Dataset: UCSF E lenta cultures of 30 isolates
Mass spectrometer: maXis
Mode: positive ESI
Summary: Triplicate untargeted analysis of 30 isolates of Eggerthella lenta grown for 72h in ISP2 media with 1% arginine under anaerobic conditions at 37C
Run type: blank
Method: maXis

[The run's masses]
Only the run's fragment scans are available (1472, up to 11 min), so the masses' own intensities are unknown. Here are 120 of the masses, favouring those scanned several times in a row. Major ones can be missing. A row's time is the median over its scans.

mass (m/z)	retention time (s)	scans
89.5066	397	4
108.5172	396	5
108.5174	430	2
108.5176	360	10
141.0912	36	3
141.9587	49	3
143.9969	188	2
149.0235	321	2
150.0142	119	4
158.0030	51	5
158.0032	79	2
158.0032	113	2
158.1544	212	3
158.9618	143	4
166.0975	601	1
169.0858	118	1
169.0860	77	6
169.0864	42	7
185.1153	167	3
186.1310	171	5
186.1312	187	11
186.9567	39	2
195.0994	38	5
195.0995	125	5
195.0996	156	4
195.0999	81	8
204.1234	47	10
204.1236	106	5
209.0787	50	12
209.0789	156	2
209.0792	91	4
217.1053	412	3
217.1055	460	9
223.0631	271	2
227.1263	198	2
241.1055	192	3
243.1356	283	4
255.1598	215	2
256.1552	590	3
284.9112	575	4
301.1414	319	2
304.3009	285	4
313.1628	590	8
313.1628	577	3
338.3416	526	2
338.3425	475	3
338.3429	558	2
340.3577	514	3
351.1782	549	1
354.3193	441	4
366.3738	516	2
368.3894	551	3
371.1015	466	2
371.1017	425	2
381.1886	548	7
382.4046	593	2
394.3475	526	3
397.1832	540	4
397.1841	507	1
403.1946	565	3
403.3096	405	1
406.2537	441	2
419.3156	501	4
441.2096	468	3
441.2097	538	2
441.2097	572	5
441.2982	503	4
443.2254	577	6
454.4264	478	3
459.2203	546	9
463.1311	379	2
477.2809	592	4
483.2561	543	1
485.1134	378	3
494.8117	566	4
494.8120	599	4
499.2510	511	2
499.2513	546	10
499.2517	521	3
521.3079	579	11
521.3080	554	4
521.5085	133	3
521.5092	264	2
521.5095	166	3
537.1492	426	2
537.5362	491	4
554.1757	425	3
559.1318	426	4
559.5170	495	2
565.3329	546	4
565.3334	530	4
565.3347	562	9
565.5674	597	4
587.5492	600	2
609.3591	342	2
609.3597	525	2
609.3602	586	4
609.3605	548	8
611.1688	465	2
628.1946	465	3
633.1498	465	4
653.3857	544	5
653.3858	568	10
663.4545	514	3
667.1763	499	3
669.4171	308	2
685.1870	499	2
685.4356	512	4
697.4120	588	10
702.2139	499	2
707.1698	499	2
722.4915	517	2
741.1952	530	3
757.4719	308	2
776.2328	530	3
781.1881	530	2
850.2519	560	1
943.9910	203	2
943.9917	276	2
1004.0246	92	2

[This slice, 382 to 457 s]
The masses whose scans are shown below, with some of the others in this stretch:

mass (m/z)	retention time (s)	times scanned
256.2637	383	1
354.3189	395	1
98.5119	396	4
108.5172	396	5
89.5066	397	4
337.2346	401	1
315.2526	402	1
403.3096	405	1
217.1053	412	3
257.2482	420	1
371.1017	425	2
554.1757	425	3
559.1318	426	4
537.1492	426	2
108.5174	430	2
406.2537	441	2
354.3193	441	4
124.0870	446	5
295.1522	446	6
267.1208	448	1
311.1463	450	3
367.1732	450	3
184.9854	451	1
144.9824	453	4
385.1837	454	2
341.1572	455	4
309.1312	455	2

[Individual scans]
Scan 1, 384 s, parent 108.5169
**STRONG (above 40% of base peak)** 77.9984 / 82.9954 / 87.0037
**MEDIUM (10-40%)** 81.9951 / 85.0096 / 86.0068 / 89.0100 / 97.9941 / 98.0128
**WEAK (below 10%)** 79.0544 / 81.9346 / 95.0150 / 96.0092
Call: Not annotated.

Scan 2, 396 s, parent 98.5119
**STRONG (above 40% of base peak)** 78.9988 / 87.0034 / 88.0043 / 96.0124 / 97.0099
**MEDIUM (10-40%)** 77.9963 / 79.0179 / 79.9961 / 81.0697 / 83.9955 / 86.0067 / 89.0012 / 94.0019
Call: Unknown.

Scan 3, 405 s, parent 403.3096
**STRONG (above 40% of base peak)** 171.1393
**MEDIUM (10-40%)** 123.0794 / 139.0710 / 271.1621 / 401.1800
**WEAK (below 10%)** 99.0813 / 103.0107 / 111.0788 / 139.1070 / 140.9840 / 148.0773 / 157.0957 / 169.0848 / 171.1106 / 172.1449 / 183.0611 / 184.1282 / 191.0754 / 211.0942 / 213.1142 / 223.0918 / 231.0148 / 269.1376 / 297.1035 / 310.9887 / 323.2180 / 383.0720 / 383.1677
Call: Small ions: 171.1393 C10H19O2+, 99.0813 C6H11O+.

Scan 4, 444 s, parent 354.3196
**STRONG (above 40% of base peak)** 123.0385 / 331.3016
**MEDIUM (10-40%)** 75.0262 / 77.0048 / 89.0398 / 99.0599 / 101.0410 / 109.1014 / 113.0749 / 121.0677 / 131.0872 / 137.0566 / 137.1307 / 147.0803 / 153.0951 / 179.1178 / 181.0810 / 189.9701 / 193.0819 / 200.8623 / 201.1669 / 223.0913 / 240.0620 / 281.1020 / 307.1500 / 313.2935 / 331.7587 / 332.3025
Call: Small ions: 109.1014 C8H13+.

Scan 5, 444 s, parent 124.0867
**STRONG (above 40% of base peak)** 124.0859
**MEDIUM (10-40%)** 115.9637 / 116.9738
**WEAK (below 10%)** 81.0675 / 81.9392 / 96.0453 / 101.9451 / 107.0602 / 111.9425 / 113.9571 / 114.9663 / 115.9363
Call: Likely inorganic or metal-containing ion. (p = 0.80)

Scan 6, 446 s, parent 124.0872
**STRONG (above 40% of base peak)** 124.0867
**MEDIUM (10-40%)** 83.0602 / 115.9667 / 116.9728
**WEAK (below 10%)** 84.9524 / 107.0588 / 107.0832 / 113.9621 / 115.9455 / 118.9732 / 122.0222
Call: Composition C6H10N3+; not identified further. This scan alone may not settle the call.

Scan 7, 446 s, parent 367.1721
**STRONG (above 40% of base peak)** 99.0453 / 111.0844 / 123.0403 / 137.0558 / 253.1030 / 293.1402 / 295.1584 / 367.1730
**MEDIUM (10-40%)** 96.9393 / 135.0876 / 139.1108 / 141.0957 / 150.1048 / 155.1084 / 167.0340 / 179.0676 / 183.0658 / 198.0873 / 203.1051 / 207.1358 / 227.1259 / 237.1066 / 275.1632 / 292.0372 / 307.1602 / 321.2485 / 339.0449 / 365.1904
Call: Tentative composition C17H28NaO7+. The call may need more than this one scan.

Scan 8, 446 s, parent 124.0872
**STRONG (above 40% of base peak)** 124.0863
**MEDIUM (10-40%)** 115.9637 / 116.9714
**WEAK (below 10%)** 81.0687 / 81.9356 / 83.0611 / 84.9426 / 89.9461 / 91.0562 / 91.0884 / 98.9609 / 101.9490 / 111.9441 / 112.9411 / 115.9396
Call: Tentative composition C6H10N3+.

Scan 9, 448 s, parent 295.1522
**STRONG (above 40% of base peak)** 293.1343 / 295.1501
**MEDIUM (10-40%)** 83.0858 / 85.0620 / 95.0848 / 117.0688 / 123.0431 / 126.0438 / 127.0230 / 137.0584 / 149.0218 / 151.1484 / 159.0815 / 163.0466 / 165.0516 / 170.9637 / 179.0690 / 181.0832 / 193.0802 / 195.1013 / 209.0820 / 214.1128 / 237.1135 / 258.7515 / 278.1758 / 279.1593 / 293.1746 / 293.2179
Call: Small ions: 151.1484 C11H19+, 83.0858 C6H11+.

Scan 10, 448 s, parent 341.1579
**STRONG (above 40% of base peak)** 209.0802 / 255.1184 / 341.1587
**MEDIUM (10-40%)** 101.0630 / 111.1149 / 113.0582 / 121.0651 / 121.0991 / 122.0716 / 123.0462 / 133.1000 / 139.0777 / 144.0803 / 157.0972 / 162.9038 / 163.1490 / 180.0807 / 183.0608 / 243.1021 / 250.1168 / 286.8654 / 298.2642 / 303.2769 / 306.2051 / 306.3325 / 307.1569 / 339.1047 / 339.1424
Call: Tentative composition C15H26NaO7+. The call may need more than this one scan.

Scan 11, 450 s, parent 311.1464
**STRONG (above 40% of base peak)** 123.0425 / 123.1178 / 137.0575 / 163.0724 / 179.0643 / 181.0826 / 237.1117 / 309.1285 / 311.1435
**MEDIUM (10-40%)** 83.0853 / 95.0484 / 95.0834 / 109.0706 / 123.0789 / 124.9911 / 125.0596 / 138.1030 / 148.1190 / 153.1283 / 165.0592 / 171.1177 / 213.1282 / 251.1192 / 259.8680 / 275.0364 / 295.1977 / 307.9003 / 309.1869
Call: Small ions: 171.1177 C13H15+, 153.1283 C10H17O+, 123.1178 C9H15+, 83.0853 C6H11+.

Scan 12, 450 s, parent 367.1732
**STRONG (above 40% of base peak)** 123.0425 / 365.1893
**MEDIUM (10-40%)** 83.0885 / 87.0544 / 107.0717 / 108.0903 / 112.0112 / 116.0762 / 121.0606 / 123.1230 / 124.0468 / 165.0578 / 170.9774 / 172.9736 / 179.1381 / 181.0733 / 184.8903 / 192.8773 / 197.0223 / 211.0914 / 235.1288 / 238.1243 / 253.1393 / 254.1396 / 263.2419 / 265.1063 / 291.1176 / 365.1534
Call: Tentative composition C17H28NaO7+. The call may need more than this one scan. Much of the strong signal is not assigned to this ion.

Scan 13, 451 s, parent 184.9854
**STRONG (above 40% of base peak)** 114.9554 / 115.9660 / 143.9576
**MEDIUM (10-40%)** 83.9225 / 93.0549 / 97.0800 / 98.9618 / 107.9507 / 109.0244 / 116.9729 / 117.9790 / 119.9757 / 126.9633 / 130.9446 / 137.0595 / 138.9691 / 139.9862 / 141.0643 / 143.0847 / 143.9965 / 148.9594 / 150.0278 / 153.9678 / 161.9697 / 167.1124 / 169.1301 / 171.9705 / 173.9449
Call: Likely inorganic or metal-containing ion. (p = 0.65)

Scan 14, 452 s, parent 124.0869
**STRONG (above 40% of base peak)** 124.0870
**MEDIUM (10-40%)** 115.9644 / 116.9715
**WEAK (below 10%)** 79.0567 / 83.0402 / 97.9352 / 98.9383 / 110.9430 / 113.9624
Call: Composition C6H10N3+; not identified further. This scan alone may not settle the call.

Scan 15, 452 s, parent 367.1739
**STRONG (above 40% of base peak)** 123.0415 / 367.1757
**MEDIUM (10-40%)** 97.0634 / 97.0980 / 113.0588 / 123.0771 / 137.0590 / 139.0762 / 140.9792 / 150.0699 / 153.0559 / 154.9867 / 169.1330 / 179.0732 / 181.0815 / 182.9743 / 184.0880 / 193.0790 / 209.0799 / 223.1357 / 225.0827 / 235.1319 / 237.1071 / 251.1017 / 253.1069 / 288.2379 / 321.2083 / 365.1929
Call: Tentative composition C17H28NaO7+. The call may need more than this one scan.

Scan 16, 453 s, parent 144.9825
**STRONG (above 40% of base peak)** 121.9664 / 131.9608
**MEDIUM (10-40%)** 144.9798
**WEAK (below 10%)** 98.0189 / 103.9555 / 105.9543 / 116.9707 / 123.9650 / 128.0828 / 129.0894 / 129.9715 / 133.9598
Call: Likely inorganic or metal-containing ion. (p = 0.80)

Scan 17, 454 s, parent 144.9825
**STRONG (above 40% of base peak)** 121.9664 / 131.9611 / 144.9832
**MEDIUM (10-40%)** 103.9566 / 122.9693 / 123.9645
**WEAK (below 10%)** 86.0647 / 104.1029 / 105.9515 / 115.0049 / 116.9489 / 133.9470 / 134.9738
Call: Likely inorganic or metal-containing ion. (p = 0.80)

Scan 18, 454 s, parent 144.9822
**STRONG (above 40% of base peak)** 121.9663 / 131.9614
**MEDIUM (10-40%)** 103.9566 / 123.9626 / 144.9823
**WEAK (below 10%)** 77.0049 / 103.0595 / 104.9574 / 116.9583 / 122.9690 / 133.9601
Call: Likely inorganic or metal-containing ion. (p = 0.80)

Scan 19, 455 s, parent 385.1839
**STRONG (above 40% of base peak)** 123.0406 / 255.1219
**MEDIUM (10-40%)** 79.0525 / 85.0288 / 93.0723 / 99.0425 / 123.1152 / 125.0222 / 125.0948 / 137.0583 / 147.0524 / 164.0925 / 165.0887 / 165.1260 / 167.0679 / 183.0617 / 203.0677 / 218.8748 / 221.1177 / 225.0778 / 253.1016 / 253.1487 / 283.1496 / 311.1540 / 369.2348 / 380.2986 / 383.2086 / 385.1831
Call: Tentative composition C19H29O8+. This scan alone may not settle the call. Much of the strong signal is not assigned to this ion.

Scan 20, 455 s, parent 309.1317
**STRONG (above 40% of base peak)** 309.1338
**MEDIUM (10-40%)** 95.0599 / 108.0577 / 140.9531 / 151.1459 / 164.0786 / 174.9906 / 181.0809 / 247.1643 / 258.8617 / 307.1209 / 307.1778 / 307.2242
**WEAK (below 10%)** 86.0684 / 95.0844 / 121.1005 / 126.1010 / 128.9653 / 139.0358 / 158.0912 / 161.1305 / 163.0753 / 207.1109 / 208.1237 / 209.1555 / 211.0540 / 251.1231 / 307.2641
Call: Small ions: 95.0599 C5H7N2+.

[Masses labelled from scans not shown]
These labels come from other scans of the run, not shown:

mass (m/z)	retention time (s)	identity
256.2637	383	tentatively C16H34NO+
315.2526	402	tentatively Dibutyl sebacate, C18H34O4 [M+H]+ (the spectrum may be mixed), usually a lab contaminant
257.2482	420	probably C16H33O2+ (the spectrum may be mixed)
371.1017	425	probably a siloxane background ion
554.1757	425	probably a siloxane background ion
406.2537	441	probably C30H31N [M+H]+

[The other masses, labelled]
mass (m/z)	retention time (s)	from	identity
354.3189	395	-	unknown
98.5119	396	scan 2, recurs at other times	unknown (perhaps background, or a peak's tail)
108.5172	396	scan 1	unknown
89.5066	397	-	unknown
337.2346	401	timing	probably [M+Na]+ of the molecule that gives 315.2526 (tentatively Dibutyl sebacate), usually a lab contaminant
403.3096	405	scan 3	unknown
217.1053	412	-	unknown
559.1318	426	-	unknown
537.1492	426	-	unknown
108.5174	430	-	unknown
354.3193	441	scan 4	unknown
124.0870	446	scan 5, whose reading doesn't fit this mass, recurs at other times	unknown (perhaps background, or a peak's tail)
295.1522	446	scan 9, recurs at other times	unknown (perhaps background, or a peak's tail)
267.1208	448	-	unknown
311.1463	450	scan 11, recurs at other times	unknown (perhaps background, or a peak's tail)
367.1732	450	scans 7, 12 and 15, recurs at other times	tentatively C17H28NaO7+ (perhaps background, or a peak's tail)
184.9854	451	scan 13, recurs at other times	probably an inorganic or metal-containing ion (perhaps background, or a peak's tail)
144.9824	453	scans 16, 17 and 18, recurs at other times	probably an inorganic or metal-containing ion (perhaps background, or a peak's tail)
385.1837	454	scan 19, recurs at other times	tentatively C19H29O8+ (the spectrum may be mixed) (perhaps background, or a peak's tail)
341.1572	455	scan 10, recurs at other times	tentatively C15H26NaO7+ (perhaps background, or a peak's tail)
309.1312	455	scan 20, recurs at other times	unknown (perhaps background, or a peak's tail)

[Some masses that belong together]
- At 402 s, 2 masses probably come from one molecule, tentatively Dibutyl sebacate (C18H34O4), usually a lab contaminant: 315.2526 [M+H]+ and 337.2346 [M+Na]+.